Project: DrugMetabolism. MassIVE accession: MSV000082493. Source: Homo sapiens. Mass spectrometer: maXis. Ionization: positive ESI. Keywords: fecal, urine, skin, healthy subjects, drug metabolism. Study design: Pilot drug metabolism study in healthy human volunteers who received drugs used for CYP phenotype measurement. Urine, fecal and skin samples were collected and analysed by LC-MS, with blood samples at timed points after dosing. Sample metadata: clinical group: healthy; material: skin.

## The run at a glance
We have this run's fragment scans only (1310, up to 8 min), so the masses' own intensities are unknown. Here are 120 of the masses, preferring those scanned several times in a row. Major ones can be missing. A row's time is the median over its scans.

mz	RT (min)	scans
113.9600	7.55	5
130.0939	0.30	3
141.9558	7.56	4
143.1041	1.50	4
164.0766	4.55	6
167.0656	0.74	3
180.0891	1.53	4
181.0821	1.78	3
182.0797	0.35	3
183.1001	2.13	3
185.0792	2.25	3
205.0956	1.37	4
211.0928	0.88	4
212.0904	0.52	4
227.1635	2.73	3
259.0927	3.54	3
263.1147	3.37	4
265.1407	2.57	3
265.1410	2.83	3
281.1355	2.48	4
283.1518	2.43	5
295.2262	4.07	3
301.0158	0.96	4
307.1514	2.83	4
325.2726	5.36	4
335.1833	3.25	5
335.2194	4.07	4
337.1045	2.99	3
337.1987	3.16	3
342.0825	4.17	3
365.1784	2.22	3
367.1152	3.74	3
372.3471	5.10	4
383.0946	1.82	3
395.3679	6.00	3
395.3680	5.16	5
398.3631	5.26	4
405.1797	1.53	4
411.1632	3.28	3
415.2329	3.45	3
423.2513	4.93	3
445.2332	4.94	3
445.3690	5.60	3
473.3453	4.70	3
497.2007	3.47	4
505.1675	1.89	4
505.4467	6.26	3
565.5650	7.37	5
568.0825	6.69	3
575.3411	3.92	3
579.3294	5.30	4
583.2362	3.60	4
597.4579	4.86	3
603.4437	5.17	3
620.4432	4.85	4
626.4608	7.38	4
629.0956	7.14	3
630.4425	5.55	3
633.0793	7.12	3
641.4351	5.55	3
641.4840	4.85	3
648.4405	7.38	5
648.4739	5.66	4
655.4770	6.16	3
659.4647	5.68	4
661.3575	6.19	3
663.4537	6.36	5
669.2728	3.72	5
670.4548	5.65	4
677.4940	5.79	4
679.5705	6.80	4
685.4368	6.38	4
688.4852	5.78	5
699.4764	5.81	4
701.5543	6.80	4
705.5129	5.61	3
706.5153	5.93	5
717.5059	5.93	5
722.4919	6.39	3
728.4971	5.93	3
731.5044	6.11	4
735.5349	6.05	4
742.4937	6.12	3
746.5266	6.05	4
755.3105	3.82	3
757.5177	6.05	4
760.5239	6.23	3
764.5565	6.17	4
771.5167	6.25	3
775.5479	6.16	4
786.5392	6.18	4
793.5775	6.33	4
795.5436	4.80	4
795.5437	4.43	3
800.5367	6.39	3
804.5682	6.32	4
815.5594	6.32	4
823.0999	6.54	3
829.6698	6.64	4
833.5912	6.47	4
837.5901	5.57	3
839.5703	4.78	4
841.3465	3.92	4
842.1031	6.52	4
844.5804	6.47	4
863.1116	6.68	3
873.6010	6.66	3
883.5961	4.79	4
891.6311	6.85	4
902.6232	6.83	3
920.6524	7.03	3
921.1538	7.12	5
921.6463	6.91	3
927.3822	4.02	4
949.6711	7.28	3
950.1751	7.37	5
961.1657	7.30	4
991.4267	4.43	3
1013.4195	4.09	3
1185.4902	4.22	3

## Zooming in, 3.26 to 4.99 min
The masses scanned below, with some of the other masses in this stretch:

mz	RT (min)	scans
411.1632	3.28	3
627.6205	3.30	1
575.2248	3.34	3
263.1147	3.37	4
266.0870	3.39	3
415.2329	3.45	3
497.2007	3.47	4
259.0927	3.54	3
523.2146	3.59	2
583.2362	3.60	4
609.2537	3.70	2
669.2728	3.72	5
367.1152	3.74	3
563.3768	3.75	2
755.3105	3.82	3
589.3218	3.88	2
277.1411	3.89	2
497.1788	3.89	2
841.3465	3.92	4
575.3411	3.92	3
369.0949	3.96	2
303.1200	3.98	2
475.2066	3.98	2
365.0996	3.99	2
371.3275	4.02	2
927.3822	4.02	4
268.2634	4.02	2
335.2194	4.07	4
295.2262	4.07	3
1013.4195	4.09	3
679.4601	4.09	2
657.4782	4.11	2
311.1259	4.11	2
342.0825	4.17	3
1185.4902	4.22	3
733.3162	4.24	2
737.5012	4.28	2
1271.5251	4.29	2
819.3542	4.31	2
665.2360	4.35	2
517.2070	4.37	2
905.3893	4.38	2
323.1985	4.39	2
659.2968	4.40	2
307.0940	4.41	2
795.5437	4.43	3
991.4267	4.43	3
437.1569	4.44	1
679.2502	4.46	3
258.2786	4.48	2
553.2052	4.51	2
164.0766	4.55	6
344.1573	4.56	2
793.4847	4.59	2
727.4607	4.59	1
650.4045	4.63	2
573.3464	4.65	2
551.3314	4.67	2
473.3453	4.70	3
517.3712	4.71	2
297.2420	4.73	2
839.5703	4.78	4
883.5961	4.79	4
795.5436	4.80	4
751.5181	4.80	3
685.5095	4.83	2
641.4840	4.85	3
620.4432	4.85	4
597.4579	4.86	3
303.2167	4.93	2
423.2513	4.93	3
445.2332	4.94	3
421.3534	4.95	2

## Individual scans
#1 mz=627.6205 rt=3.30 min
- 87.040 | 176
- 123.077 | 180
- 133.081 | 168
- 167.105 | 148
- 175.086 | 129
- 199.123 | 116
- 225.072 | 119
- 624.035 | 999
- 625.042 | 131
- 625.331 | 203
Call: Unassigned.

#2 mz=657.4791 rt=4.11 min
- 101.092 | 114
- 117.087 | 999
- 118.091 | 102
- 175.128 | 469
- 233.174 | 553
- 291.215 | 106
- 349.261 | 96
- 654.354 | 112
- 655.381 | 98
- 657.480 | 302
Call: Tentative composition C33H69O12+. Much of the strong signal is not assigned to this ion.

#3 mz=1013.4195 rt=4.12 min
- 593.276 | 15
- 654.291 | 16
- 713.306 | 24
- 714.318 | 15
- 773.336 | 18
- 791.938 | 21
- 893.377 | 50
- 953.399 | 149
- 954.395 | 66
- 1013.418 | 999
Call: Tentative composition C46H70NaO23+. A better scan would help confirm this.

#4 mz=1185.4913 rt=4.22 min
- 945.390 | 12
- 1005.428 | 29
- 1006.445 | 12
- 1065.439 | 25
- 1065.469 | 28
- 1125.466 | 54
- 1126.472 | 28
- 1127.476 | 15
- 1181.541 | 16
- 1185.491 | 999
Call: Precursor loses C2H4O2 to 1125.466, C6H12O6 to 1005.428.

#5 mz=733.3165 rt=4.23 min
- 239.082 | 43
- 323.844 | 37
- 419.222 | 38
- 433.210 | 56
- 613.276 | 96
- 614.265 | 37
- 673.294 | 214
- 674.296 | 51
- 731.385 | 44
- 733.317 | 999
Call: Precursor loses C2H4O2 to 673.294.

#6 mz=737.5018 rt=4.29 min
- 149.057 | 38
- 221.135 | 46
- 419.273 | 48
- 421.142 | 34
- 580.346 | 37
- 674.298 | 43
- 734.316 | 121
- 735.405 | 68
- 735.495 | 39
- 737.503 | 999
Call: Tentative composition C36H74NaO13+. This ion alone may not settle the call.

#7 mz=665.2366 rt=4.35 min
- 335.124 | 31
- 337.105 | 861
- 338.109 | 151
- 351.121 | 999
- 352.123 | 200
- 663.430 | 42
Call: Formula candidates: C39H37O10+, score 0.33.

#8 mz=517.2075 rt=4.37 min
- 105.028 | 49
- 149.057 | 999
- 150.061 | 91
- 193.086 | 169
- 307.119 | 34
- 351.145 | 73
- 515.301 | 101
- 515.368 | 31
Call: Tentative composition C27H33O10+. Much of the strong signal is not assigned to this ion.

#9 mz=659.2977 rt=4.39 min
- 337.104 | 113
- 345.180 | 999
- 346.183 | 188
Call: Formula candidates: C35H48O10P+, score 0.12.

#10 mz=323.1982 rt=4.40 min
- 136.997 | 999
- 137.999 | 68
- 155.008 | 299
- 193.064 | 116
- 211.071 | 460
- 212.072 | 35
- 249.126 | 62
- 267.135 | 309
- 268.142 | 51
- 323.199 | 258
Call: Tentative composition C15H32O5P+. A better scan would help confirm this. Much of the strong signal is not assigned to this ion.

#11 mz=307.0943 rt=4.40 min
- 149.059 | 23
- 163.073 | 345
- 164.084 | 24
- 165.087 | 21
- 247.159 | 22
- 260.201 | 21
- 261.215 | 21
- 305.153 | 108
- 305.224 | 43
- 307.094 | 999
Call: Tentative composition C17H16NaO4+. A better scan would help confirm this.

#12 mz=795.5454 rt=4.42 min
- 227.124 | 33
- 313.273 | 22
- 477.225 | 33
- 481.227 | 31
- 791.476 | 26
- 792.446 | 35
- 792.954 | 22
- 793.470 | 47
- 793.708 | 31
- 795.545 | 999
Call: Tentative composition C39H80NaO14+. This ion alone may not settle the call.

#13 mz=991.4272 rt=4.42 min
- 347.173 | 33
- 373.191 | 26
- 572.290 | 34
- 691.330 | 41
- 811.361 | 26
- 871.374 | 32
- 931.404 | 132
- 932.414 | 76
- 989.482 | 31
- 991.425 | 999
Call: Precursor loses C2H4O2 to 931.404, C6H12O6 to 811.361.

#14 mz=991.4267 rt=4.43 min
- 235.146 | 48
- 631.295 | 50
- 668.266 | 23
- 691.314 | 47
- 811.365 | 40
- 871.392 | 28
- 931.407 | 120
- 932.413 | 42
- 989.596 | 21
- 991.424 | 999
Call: Precursor loses C2H4O2 to 931.407, C6H12O6 to 811.365.

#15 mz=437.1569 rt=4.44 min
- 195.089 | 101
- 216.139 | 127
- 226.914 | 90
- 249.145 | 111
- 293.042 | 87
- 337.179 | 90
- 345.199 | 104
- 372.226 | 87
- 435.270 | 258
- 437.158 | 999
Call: Unknown.

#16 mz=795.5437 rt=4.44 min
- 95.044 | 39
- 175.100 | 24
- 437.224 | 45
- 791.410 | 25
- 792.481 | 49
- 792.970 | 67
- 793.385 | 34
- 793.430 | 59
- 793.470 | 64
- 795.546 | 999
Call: Tentative composition C39H80NaO14+. This ion alone may not settle the call.

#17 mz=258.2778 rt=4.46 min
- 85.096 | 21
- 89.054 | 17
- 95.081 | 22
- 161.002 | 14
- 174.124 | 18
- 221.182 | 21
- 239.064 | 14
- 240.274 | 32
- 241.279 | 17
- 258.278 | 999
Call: Tentative composition C16H36NO+. A better scan would help confirm this.

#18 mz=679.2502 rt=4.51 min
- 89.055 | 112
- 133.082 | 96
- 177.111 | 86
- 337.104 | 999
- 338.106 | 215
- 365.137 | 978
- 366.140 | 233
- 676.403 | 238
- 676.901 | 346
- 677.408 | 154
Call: Tentative composition C38H40NaO10+. This ion alone may not settle the call.

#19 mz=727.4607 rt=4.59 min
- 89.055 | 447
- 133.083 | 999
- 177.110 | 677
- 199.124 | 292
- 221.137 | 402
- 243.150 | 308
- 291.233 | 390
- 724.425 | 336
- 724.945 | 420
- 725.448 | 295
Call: Tentative composition C37H68NaO12+. The call may need more than this one scan.

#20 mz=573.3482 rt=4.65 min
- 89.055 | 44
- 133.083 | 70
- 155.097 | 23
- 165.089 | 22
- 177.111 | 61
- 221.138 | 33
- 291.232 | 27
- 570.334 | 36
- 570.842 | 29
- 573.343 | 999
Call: Unknown.

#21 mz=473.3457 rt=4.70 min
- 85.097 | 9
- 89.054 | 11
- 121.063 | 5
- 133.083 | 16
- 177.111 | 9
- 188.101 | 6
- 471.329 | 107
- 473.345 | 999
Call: Tentative composition C26H49O7+. A better scan would help confirm this.

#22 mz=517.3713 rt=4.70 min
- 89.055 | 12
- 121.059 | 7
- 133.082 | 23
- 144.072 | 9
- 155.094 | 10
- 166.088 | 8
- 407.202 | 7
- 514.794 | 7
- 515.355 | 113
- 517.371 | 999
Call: Tentative composition C26H54NaO8+. A better scan would help confirm this.

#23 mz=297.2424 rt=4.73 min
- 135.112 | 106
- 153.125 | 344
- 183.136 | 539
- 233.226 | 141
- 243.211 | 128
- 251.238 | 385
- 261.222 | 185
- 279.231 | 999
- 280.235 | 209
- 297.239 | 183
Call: C18H33O3+; most likely C18H32O3 as [M+H]+. No structure assigned.
Peak formulas, by exact mass: 183.136 C11H19O2+; 233.226 C17H29+ (CH2O2 + H2O lost); 243.211 C18H27+ (3 H2O lost); 251.238 C17H31O+ (CH2O2 lost); 261.222 C18H29O+ (2 H2O lost); 279.231 C18H31O2+ (H2O lost); 297.239 precursor

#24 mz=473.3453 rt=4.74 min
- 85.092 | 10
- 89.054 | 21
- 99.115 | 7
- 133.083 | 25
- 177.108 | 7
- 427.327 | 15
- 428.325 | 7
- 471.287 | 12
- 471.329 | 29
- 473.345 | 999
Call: Tentative composition C26H49O7+. A better scan would help confirm this.

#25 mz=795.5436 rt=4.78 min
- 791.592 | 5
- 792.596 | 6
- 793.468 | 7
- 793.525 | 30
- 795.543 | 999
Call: Tentative composition C39H80NaO14+. This ion alone may not settle the call.

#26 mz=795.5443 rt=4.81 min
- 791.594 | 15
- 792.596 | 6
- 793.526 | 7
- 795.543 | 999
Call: Tentative composition C39H80NaO14+. This ion alone may not settle the call.

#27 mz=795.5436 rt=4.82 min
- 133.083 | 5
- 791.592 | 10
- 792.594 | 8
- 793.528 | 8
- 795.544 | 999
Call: Tentative composition C39H80NaO14+. This ion alone may not settle the call.

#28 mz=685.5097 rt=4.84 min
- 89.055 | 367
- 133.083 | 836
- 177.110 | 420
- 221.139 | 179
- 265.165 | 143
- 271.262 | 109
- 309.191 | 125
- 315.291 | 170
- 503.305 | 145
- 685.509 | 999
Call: Composition C35H73O12+; not identified further.

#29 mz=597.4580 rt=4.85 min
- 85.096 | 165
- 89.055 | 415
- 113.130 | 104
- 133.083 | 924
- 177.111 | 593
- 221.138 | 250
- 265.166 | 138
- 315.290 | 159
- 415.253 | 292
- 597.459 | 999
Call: C31H65O10+; most likely C31H64O10 as [M+H]+. No structure assigned.

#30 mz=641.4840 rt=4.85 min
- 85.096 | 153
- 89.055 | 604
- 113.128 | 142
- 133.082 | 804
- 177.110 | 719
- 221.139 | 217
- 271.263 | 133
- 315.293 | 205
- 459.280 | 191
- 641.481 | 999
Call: Composition C33H69O11+; not identified further.

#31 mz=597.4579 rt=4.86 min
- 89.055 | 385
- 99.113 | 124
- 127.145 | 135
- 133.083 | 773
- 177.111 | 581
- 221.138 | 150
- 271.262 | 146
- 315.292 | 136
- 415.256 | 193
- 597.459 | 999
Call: C31H65O10+; most likely C31H64O10 as [M+H]+. No structure assigned.

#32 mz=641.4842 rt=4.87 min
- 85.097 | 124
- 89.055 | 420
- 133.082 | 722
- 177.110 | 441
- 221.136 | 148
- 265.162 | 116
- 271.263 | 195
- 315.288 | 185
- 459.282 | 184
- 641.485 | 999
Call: Composition C33H69O11+; not identified further.

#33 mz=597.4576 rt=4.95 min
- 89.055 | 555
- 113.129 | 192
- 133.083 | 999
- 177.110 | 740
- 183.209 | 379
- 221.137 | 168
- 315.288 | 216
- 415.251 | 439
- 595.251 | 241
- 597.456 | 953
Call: C31H65O10+; most likely C31H64O10 as [M+H]+. No structure assigned. Likely class: Organooxygen compounds.
Structure candidates for C31H64O10 [M+H]+, most likely first: CCCCCCCCCCCCCOCCOCCOCCOCCOCCOCCOCCOCCOCCO (35%); CCCCCCCCCCC(C)COCCOCCOCCOCCOCCOCCOCCOCCOCCO (4%); CC(C)CCCCCCCCCCOCCOCCOCCOCCOCCOCCOCCOCCOCCO (4%); CCCCCCCC(CCCCC)OCCOCCOCCOCCOCCOCCOCCOCCOCCO (3%); other (54%)
Peak formulas, by exact mass: 177.110 C8H17O4+; 183.209 C13H27+; 221.137 C10H21O5+; 315.288 C19H39O3+; 415.251 C18H39O10+; 597.456 precursor

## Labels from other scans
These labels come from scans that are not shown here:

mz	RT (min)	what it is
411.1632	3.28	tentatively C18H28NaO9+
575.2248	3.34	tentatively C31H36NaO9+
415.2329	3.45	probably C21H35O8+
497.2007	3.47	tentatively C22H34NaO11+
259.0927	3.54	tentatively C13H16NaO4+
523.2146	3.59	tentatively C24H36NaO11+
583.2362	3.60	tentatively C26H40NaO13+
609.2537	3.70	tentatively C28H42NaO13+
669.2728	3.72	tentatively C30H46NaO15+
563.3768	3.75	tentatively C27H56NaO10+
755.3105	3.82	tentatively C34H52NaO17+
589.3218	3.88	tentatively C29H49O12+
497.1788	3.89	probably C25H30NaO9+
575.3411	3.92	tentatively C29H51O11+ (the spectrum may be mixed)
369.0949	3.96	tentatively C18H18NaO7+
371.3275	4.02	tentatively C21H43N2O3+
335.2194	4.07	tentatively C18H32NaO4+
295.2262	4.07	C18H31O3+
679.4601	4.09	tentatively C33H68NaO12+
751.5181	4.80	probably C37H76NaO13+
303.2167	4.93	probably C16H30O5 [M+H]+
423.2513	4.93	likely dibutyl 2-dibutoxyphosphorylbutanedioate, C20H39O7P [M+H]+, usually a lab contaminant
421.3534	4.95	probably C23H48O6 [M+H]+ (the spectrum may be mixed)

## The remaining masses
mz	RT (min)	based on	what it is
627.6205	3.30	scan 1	not assigned
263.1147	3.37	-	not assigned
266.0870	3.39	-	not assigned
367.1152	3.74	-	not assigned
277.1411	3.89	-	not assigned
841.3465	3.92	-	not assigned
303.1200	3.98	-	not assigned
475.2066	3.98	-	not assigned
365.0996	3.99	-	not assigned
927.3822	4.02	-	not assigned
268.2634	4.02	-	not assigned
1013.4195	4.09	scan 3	tentatively C46H70NaO23+
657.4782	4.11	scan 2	tentatively C33H69O12+ (the spectrum may be mixed)
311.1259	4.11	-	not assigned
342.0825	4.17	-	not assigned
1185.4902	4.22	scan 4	not assigned
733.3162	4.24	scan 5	not assigned
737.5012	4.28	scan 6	tentatively C36H74NaO13+
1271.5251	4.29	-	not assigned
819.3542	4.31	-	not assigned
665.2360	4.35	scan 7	not assigned
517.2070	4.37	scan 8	tentatively C27H33O10+ (the spectrum may be mixed)
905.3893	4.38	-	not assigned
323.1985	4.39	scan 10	tentatively C15H32O5P+ (the spectrum may be mixed)
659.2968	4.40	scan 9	not assigned
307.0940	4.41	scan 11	tentatively C17H16NaO4+
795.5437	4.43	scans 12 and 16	tentatively C39H80NaO14+
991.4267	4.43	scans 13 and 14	not assigned
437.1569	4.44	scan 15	not assigned
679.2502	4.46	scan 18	tentatively C38H40NaO10+
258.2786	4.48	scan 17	tentatively C16H36NO+
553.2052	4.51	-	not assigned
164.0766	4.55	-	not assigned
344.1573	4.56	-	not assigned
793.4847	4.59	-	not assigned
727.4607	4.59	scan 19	tentatively C37H68NaO12+
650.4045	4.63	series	likely an ethoxylated polymer, in a series with steps of C2H4O
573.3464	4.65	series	likely an ethoxylated polymer, in a series with steps of C2H4O
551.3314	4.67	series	likely an ethoxylated polymer, in a series with steps of C2H4O
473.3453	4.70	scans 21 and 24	tentatively C26H49O7+, in a PEG-type series, so probably a contaminant
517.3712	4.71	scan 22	tentatively C26H54NaO8+, in a PEG-type series, so probably a contaminant
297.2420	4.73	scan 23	probably C18H32O3 [M+H]+
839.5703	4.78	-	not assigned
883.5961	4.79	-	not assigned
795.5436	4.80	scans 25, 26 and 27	tentatively C39H80NaO14+
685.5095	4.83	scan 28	probably C35H73O12+
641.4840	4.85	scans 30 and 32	probably C33H69O11+
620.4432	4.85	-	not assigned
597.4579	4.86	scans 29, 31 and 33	probably C31H64O10 [M+H]+
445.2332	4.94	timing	probably [M+Na]+ of the molecule that gives 423.2513 (likely dibutyl 2-dibutoxyphosphorylbutanedioate), usually a lab contaminant

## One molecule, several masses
- At 4.93 min, 2 masses probably come from one molecule, likely dibutyl 2-dibutoxyphosphorylbutanedioate (C20H39O7P), usually a lab contaminant: 423.2513 [M+H]+ and 445.2332 [M+Na]+.